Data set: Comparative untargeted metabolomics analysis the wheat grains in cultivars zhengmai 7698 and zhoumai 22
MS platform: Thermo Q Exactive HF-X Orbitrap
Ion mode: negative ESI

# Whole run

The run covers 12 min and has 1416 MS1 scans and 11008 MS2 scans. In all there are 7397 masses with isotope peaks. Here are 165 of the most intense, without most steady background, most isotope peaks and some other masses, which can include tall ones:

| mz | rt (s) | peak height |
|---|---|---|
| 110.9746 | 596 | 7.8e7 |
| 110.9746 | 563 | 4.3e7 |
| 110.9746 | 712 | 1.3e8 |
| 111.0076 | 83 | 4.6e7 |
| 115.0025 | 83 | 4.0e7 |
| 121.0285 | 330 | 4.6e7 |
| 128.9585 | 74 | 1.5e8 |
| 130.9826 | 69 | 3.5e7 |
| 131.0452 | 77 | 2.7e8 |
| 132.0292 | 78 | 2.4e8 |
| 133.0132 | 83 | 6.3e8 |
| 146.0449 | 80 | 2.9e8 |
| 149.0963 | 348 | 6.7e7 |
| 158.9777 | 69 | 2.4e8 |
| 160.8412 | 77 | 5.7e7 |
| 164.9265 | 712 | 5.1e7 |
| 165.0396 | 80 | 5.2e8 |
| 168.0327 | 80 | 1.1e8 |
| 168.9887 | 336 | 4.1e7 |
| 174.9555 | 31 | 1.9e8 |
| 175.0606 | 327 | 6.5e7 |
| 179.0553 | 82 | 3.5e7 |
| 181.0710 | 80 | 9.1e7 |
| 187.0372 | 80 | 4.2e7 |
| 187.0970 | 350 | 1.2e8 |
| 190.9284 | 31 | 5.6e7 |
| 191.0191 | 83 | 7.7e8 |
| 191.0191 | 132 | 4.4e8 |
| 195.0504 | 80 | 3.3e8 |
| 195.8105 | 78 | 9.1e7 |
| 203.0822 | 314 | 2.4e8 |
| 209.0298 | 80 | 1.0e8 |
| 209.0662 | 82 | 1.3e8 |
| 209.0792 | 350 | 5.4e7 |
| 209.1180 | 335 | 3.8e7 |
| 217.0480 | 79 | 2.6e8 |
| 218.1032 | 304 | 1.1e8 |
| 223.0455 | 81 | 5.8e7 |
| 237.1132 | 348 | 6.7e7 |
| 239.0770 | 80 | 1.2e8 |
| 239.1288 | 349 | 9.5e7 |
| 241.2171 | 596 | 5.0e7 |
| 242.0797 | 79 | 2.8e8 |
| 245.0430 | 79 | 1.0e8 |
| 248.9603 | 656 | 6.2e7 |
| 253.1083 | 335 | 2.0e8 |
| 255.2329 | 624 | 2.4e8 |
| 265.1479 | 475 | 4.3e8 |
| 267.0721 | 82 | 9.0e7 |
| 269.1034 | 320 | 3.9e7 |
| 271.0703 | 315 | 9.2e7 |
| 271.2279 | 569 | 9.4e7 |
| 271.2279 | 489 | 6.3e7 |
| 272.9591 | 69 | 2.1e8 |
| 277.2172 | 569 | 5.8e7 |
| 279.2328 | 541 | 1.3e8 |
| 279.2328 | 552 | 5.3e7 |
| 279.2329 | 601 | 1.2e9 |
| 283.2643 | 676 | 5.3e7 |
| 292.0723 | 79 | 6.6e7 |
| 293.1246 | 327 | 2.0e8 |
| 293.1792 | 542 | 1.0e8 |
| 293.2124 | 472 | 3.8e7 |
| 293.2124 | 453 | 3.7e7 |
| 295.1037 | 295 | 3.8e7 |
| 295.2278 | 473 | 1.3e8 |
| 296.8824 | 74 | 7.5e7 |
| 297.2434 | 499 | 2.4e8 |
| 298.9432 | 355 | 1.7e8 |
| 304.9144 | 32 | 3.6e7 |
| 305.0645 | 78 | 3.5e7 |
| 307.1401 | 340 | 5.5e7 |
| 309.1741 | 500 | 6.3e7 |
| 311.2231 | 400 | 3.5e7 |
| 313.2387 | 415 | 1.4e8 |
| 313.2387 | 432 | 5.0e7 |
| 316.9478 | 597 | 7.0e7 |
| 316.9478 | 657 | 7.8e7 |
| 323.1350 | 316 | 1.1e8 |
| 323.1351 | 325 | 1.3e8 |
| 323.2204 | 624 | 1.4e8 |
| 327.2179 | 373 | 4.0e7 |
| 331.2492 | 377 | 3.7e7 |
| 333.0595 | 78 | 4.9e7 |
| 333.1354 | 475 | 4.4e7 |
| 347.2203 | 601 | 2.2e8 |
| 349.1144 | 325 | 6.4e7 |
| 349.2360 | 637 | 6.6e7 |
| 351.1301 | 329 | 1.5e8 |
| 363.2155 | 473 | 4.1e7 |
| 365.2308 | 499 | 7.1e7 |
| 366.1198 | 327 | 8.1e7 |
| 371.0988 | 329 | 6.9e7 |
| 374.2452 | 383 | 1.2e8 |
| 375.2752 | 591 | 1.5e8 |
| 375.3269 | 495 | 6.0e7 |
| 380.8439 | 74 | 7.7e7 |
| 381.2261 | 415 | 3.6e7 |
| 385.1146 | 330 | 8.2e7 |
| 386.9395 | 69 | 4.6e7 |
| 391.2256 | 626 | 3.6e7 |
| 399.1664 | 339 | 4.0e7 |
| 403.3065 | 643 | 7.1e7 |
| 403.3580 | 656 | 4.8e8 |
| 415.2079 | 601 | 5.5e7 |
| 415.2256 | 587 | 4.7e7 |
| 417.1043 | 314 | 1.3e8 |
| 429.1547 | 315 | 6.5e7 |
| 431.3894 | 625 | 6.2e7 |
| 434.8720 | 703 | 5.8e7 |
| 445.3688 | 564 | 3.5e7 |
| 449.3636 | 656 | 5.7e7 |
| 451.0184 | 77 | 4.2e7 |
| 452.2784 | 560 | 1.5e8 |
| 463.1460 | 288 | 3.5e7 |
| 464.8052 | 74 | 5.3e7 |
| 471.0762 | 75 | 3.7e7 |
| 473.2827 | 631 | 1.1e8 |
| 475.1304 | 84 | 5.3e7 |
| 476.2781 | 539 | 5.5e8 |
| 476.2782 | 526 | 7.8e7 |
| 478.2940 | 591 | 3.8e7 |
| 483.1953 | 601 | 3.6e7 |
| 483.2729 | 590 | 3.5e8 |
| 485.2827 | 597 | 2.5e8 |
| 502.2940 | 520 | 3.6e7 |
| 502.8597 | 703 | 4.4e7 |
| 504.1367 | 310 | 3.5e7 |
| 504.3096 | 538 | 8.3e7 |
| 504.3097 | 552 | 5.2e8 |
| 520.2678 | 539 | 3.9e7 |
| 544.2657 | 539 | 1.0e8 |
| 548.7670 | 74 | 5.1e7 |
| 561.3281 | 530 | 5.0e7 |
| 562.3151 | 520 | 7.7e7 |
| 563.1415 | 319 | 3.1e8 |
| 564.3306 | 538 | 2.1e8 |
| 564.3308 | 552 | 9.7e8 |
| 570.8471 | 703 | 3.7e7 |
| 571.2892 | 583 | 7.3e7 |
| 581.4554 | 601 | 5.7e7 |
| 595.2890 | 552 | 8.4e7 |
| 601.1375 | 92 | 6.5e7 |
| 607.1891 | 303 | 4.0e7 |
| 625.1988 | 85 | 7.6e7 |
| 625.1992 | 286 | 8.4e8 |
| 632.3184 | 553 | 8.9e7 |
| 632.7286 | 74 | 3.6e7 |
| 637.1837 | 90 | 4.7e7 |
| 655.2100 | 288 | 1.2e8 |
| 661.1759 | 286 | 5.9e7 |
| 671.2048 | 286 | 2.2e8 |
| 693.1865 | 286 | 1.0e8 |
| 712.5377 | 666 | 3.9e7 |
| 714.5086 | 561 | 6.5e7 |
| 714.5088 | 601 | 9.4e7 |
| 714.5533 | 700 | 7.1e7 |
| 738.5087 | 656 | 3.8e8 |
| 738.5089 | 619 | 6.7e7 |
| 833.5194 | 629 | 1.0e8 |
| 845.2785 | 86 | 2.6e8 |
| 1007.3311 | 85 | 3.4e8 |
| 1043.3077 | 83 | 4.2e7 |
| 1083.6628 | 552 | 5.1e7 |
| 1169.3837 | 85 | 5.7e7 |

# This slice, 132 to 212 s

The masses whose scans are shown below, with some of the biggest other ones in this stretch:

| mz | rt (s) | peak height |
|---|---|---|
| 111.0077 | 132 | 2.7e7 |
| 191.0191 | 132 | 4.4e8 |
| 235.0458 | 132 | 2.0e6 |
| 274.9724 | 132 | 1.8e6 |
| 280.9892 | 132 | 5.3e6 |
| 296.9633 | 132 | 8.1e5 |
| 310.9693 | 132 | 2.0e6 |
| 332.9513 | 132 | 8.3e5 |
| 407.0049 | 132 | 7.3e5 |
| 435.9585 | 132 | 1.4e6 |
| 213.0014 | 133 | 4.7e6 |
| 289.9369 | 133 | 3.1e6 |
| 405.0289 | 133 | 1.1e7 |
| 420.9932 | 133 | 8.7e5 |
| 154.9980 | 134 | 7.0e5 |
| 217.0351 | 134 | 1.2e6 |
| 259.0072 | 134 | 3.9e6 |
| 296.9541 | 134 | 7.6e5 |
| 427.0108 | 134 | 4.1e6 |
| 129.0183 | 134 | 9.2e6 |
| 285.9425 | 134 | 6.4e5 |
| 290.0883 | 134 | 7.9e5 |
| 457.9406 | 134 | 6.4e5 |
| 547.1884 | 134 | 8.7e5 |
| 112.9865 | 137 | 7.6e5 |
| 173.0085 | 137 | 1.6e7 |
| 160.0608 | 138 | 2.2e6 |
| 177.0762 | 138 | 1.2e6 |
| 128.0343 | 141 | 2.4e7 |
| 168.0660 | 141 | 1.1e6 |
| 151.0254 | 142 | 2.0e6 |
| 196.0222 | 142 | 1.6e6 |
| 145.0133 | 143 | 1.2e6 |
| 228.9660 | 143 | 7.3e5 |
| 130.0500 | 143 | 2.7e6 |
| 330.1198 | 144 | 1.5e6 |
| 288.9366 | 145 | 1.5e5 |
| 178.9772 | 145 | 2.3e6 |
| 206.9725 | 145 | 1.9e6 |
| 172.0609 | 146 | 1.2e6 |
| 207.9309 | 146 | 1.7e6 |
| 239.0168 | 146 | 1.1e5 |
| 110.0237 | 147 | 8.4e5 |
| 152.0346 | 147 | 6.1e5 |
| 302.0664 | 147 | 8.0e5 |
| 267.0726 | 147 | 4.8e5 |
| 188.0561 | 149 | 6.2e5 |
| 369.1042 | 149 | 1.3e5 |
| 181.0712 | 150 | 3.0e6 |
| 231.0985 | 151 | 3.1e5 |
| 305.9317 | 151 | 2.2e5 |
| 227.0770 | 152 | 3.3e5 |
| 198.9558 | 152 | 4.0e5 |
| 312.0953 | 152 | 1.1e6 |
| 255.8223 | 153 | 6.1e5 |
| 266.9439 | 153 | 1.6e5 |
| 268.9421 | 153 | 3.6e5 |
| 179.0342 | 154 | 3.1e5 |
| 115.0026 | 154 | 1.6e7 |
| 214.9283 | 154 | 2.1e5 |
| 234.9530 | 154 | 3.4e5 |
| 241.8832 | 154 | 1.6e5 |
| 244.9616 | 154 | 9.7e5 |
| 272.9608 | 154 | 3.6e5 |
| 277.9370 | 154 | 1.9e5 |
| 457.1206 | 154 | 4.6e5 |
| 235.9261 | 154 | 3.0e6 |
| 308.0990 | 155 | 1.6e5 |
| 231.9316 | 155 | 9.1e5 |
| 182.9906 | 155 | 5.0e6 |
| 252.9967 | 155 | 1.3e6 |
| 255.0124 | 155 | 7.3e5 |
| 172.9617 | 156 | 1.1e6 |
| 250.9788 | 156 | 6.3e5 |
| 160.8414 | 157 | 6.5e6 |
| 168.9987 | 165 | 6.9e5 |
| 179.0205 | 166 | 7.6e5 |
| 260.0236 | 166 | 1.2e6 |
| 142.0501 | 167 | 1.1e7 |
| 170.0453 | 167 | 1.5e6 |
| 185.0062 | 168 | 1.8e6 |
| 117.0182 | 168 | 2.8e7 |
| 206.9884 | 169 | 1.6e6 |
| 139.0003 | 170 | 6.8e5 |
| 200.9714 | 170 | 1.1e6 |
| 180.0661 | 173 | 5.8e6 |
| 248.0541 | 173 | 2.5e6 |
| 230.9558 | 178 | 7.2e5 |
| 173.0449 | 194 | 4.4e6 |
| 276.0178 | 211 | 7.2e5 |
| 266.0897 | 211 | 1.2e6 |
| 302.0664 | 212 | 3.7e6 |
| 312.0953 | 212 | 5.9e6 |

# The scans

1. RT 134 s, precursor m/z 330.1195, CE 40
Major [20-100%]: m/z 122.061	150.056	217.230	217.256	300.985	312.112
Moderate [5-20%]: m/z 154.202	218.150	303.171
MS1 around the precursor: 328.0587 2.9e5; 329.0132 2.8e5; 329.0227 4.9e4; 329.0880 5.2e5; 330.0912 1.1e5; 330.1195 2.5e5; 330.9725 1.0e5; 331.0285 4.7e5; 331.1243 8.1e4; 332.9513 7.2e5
Ion formula C14H20NO8-; adduct and structure open. A better scan would help confirm this. Some main peaks are unassigned, so the spectrum may be mixed.

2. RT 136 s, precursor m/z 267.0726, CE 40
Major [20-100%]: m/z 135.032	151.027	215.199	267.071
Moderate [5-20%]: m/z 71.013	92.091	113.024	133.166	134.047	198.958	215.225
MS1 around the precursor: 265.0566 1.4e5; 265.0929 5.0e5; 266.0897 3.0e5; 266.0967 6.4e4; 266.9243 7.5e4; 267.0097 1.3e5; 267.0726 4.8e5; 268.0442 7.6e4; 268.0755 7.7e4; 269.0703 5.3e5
No confident formula. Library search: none.

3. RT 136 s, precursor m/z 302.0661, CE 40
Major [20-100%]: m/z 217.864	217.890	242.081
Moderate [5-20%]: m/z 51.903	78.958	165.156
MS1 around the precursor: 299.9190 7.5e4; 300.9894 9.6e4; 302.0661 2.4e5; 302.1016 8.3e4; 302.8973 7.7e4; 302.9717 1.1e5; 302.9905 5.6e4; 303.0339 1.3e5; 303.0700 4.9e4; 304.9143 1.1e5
Reads as inorganic or metal-containing ion. Confidence 0.65.

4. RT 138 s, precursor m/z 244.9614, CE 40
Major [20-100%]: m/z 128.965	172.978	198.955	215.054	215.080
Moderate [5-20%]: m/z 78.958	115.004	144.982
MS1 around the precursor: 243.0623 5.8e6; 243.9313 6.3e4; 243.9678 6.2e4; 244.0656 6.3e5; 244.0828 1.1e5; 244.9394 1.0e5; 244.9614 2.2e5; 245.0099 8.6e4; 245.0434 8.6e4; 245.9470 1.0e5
Reads as inorganic or metal-containing ion. A better scan would help confirm this. Confidence 0.78. The spectrum may be mixed.

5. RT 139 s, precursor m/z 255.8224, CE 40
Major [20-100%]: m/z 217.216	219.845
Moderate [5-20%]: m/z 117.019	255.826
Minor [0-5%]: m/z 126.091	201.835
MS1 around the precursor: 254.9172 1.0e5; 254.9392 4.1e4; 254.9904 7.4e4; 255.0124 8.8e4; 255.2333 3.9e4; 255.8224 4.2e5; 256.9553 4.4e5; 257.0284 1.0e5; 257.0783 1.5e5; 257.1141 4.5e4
Reads as inorganic or metal-containing ion. A better scan would help confirm this. Confidence 0.78.

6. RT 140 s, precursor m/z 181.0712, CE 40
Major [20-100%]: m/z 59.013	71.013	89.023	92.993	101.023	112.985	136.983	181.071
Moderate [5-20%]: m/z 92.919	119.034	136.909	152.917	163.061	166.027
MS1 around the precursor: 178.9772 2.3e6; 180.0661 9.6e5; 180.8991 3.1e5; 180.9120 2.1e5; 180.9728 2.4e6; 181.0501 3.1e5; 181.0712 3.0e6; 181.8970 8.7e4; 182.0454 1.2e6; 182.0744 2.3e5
Ion formula C6H13O6-; adduct and structure open. The spectrum may be mixed.

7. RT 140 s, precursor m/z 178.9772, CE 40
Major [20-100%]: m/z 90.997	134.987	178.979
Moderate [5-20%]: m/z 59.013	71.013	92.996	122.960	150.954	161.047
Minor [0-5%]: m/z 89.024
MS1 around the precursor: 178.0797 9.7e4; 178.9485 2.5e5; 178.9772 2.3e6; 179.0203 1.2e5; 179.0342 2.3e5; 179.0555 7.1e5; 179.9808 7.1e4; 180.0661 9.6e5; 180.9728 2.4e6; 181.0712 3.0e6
Losses from the precursor: CO2 to 134.987. No confident formula. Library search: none.

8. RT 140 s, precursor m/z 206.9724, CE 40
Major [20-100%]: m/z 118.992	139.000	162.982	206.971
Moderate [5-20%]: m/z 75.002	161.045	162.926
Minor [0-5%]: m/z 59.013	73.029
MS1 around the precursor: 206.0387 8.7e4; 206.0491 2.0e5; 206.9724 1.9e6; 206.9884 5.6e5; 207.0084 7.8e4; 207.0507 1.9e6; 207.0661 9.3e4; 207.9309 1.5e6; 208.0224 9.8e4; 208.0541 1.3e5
Losses from the precursor: CO2 to 162.982. No confident formula. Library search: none. The spectrum may be mixed.

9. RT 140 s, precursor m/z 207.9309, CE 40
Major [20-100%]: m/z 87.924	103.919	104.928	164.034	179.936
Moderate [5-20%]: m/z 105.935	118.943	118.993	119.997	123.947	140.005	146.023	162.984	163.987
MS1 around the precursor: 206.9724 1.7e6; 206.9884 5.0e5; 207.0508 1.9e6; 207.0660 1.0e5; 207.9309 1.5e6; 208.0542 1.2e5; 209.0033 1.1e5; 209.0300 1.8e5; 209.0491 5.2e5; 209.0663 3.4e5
Reads as inorganic or metal-containing ion. Confidence 0.80.

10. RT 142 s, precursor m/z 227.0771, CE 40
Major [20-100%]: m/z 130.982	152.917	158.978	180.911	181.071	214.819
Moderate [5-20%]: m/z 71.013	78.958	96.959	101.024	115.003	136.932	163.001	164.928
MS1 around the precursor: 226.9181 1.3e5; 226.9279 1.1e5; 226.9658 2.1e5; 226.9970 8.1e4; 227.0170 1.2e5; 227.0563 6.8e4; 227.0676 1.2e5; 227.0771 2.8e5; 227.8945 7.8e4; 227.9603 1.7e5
Best ion formula, uncertain: C7H15O8-. Some main peaks are unassigned, so the spectrum may be mixed. The spectrum may be mixed.

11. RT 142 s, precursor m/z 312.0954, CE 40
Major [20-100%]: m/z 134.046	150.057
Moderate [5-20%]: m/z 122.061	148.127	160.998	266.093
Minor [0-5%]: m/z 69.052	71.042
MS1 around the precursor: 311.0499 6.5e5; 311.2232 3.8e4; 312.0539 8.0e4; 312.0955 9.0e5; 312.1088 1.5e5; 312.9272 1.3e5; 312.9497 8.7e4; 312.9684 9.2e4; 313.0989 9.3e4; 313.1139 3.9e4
Best ion formula, uncertain: C11H14N5O6-. A better scan would help confirm this. Confidence 0.78.
Peak formulas, by exact mass:
- m/z 134.046 C5H4N5-
- m/z 122.061 C7H8NO-

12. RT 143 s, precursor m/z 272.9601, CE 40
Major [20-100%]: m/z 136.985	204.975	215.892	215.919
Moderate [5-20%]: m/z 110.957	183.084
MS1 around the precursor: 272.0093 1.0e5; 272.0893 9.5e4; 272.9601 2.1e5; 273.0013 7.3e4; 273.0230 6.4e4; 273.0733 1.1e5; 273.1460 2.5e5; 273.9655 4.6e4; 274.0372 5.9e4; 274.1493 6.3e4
Reads as inorganic or metal-containing ion. Confidence 0.65. The spectrum may be mixed.

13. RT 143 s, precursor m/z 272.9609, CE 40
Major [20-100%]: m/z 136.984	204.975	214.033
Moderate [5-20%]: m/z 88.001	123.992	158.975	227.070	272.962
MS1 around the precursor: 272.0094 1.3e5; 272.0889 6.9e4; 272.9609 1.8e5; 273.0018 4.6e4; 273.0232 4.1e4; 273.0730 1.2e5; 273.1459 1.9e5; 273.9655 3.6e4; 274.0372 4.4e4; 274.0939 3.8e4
Reads as inorganic or metal-containing ion. A better scan would help confirm this. Confidence 0.78. The spectrum may be mixed.

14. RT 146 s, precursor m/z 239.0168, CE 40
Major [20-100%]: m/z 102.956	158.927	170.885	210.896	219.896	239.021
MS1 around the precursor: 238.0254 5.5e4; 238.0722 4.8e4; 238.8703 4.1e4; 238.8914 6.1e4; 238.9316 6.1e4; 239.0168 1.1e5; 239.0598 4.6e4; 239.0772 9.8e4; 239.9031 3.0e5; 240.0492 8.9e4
Reads as inorganic or metal-containing ion. Confidence 0.65. The spectrum may be mixed.

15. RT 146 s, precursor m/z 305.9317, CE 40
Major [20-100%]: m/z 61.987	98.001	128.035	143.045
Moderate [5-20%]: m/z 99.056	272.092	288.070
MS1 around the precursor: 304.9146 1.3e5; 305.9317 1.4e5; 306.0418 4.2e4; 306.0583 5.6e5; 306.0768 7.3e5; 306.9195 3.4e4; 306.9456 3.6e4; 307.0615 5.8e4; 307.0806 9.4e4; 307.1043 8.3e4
No confident formula. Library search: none. The spectrum may be mixed.

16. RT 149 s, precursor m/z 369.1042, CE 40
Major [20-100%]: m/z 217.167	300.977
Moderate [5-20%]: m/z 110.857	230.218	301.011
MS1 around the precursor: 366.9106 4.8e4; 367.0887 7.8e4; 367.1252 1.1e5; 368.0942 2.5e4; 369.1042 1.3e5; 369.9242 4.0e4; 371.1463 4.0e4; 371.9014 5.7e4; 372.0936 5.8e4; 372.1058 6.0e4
Best ion formula, uncertain: C13H21O12-. Another ion of the same compound would help confirm this. Some main peaks are unassigned, so the spectrum may be mixed.

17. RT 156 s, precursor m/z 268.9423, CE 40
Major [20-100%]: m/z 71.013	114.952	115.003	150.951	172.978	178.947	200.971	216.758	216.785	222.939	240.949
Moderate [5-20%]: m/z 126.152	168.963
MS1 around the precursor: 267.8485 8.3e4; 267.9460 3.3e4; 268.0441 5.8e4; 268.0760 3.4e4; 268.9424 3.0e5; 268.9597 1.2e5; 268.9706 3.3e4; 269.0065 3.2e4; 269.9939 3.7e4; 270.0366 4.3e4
Reads as inorganic or metal-containing ion. Confidence 0.80.

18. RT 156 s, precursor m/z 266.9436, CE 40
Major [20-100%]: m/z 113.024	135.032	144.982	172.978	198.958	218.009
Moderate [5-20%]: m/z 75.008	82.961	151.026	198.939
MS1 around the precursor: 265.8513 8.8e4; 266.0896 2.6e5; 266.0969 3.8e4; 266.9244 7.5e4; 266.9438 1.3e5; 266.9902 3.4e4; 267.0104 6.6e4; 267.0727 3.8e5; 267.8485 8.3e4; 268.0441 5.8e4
Reads as inorganic or metal-containing ion. Confidence 0.80. The spectrum may be mixed.

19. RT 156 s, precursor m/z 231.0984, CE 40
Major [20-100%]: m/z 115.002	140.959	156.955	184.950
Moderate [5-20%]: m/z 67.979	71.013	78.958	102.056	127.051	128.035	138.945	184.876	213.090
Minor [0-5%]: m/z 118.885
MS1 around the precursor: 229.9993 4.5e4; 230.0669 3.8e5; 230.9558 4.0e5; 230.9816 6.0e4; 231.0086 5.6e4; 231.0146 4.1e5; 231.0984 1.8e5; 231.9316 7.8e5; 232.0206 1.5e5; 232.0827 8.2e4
No confident formula. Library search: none. The spectrum may be mixed.

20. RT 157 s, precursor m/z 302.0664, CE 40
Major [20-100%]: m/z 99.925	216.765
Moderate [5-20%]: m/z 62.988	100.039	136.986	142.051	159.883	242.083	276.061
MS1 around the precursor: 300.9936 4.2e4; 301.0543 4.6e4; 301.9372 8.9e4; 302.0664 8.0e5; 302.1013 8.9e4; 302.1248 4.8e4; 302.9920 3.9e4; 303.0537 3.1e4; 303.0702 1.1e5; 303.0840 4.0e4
No confident formula. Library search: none.

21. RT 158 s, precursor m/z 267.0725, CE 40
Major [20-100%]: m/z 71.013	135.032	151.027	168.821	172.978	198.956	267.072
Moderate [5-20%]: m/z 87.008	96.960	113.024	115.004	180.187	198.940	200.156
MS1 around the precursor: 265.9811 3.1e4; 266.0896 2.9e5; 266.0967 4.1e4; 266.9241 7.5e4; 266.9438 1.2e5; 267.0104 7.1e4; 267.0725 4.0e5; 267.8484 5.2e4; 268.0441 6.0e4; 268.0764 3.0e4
Best ion formula, uncertain: C10H11N4O5-.

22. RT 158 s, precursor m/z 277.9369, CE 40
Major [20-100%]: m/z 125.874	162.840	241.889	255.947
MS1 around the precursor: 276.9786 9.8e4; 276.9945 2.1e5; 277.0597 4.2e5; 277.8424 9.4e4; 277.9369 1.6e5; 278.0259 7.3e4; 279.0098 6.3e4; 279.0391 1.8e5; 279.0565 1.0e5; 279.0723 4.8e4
Reads as inorganic or metal-containing ion. Confidence 0.65. The spectrum may be mixed.

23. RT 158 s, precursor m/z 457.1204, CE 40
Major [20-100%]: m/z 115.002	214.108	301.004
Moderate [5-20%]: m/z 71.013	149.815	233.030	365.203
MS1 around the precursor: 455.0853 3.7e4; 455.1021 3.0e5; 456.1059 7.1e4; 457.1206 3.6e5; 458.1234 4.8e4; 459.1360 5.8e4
Ion formula C16H25O15-; adduct and structure open. A better scan would help confirm this. Some main peaks are unassigned, so the spectrum may be mixed.

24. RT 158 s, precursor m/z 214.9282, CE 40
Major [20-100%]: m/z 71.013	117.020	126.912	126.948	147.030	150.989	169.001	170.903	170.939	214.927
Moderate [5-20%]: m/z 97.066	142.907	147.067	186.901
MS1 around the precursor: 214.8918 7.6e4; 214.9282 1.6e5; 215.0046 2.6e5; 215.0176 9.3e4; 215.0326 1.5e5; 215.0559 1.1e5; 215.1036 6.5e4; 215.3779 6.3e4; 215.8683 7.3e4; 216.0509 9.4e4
No confident formula. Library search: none. The spectrum may be mixed.

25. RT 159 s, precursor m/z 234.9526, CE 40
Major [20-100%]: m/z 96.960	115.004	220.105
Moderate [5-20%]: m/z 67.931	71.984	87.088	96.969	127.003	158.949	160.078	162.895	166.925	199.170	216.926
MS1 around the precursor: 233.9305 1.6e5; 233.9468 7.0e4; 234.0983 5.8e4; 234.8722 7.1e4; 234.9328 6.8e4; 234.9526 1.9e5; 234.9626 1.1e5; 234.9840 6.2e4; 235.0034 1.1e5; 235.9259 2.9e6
Reads as inorganic or metal-containing ion. Confidence 0.65. The spectrum may be mixed.

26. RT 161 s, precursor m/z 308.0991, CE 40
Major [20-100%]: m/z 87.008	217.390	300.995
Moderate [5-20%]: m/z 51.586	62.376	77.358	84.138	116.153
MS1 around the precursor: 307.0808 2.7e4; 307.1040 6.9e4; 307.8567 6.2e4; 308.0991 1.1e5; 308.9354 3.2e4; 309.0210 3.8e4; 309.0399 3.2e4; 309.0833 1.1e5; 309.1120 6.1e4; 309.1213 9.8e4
Ion formula C11H18NO9-; adduct and structure open. Some main peaks are unassigned, so the spectrum may be mixed.

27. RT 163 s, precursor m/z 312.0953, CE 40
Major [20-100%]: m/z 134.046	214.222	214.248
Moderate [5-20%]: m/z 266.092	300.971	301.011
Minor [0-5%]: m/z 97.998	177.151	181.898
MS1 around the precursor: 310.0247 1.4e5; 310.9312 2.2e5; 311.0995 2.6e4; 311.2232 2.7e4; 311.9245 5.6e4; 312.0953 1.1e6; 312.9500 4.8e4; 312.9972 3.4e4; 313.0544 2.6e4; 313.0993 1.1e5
Best ion formula, uncertain: C11H14N5O6-. Confidence 0.82.
Peak formulas, by exact mass:
- m/z 134.046 C5H4N5-

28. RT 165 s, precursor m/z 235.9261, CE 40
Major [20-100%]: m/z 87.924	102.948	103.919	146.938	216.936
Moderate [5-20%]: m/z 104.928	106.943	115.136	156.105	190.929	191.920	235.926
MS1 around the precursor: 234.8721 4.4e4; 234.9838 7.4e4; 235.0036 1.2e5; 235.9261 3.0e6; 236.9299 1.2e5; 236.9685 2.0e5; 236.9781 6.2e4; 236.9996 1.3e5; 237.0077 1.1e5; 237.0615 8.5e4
Reads as inorganic or metal-containing ion. Confidence 0.80.

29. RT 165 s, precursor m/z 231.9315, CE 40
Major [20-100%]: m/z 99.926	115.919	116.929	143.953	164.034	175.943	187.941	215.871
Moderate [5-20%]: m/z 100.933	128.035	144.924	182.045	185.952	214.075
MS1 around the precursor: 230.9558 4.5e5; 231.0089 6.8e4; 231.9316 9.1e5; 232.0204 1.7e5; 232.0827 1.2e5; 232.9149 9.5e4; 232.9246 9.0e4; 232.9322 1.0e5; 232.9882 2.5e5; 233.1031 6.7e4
Reads as inorganic or metal-containing ion. Confidence 0.65.

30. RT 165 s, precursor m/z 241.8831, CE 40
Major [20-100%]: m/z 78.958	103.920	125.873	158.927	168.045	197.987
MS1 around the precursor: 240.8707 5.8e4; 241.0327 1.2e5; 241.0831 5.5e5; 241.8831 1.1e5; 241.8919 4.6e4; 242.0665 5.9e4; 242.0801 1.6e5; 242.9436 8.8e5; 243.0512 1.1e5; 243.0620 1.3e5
Reads as inorganic or metal-containing ion. Confidence 0.80. The spectrum may be mixed.

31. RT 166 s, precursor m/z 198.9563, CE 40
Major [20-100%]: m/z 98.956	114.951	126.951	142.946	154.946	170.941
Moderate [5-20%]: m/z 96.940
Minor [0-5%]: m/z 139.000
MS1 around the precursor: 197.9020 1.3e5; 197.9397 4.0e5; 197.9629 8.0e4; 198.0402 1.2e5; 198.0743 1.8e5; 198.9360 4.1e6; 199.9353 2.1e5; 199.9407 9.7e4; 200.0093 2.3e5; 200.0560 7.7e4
Reads as inorganic or metal-containing ion. Confidence 0.80. The spectrum may be mixed.

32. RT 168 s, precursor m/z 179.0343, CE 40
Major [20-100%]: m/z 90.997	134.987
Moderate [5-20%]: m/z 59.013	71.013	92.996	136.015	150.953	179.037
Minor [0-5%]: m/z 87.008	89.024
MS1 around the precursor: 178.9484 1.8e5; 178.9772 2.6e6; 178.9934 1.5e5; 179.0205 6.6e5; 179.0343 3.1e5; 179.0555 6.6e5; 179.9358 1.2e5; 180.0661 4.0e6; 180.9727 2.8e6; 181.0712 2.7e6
No confident formula. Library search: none. The spectrum may be mixed.

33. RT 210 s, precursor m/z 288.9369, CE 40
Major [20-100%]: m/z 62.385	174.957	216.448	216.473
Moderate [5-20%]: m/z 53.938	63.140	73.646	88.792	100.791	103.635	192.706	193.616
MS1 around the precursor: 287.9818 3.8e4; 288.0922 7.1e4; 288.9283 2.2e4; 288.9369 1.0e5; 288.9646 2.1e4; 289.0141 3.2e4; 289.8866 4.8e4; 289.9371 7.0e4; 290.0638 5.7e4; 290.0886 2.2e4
Reads as inorganic or metal-containing ion. A better scan would help confirm this. Confidence 0.78.

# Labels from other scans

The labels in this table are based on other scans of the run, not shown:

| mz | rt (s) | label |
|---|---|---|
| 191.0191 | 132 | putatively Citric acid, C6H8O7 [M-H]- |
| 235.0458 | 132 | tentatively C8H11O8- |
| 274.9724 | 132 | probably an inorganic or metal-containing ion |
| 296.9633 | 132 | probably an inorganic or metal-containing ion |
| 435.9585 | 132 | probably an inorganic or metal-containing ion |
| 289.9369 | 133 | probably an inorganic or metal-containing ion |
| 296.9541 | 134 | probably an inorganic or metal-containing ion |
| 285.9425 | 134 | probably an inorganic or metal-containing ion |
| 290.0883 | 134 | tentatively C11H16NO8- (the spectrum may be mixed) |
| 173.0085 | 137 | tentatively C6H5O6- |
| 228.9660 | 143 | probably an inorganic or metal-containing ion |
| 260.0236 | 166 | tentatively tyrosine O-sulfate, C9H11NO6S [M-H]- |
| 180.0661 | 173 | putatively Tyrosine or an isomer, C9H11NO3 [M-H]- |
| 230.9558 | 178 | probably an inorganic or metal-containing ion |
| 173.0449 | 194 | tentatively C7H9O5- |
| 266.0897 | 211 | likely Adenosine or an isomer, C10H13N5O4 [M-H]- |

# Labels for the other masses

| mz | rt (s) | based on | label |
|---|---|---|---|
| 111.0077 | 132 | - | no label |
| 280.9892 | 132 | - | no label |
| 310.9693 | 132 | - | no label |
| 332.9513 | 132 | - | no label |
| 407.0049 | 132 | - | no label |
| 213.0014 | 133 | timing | probably [M+Na-2H]- of the molecule that gives 191.0191 (putatively Citric acid) |
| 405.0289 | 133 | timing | probably [2M+Na-2H]- of the molecule that gives 191.0191 (putatively Citric acid) |
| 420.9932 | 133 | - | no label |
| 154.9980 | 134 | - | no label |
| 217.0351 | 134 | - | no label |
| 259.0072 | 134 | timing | probably [M-H+HCOONa]- of the molecule that gives 191.0191 (putatively Citric acid) |
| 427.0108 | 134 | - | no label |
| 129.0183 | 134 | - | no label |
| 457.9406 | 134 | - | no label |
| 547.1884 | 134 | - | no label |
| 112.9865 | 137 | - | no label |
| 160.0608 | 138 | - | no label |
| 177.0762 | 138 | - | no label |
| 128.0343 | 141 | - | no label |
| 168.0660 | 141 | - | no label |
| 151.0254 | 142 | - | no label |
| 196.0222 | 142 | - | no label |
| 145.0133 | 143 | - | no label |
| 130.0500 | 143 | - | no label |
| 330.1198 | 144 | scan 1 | probably C14H20NO8- (the spectrum may be mixed) |
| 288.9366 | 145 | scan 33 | probably an inorganic or metal-containing ion |
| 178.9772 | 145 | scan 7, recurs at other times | no label (perhaps background, or a peak's tail) |
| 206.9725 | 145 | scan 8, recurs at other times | no label (perhaps background, or a peak's tail) |
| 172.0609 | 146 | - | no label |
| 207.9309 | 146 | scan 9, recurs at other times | probably an inorganic or metal-containing ion (perhaps background, or a peak's tail) |
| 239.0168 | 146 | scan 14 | probably an inorganic or metal-containing ion |
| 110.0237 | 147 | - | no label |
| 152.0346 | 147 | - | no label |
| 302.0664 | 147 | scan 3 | probably an inorganic or metal-containing ion |
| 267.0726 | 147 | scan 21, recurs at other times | tentatively C10H11N4O5- (perhaps background, or a peak's tail) |
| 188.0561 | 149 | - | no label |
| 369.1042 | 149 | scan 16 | tentatively C13H21O12- (the spectrum may be mixed) |
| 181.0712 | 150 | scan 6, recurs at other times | probably C6H13O6- (the spectrum may be mixed) (perhaps background, or a peak's tail) |
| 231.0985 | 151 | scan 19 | no label |
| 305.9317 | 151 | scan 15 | no label |
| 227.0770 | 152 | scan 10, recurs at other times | tentatively C7H15O8- (the spectrum may be mixed) (perhaps background, or a peak's tail) |
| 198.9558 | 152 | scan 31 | probably an inorganic or metal-containing ion |
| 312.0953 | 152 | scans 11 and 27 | tentatively C11H14N5O6- |
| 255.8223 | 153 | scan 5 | probably an inorganic or metal-containing ion |
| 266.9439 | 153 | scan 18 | probably an inorganic or metal-containing ion |
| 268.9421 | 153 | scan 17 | probably an inorganic or metal-containing ion |
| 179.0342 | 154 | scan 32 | no label |
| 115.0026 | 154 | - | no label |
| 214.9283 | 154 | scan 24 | no label |
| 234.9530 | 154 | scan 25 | probably an inorganic or metal-containing ion |
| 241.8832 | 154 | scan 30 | probably an inorganic or metal-containing ion |
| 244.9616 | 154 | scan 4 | probably an inorganic or metal-containing ion |
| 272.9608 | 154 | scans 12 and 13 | probably an inorganic or metal-containing ion |
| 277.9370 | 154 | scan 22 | probably an inorganic or metal-containing ion |
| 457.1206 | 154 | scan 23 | probably C16H25O15- (the spectrum may be mixed) |
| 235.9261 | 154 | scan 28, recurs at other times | probably an inorganic or metal-containing ion (perhaps background, or a peak's tail) |
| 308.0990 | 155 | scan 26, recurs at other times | probably C11H18NO9- (the spectrum may be mixed) (perhaps background, or a peak's tail) |
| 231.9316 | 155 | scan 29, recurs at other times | probably an inorganic or metal-containing ion (perhaps background, or a peak's tail) |
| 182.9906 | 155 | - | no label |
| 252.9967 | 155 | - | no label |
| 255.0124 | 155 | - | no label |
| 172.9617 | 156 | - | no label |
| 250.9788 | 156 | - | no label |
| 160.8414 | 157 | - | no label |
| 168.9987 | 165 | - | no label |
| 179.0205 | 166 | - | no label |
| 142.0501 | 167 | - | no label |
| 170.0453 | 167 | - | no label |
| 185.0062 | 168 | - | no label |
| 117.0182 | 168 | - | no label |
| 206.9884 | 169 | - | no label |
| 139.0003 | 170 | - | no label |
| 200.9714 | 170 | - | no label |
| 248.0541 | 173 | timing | probably [M-H+HCOONa]- of the molecule that gives 180.0661 (putatively Tyrosine or an isomer) |
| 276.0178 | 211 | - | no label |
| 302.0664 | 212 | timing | probably [M+Cl]- of the molecule that gives 266.0897 (likely Adenosine or an isomer) |
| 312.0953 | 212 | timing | probably [M+HCOO]- of the molecule that gives 266.0897 (likely Adenosine or an isomer) |

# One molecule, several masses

- At 132 s, 4 masses probably come from one molecule, putatively Citric acid (C6H8O7): 191.0191 [M-H]-, 213.0014 [M+Na-2H]-, 259.0072 [M-H+HCOONa]- and 405.0289 [2M+Na-2H]-.
- At 173 s, 2 masses probably come from one molecule, putatively Tyrosine or an isomer (C9H11NO3): 180.0661 [M-H]- and 248.0541 [M-H+HCOONa]-.
- At 211 s, 3 masses probably come from one molecule, likely Adenosine or an isomer (C10H13N5O4): 266.0897 [M-H]-, 312.0953 [M+HCOO]- and 302.0664 [M+Cl]-.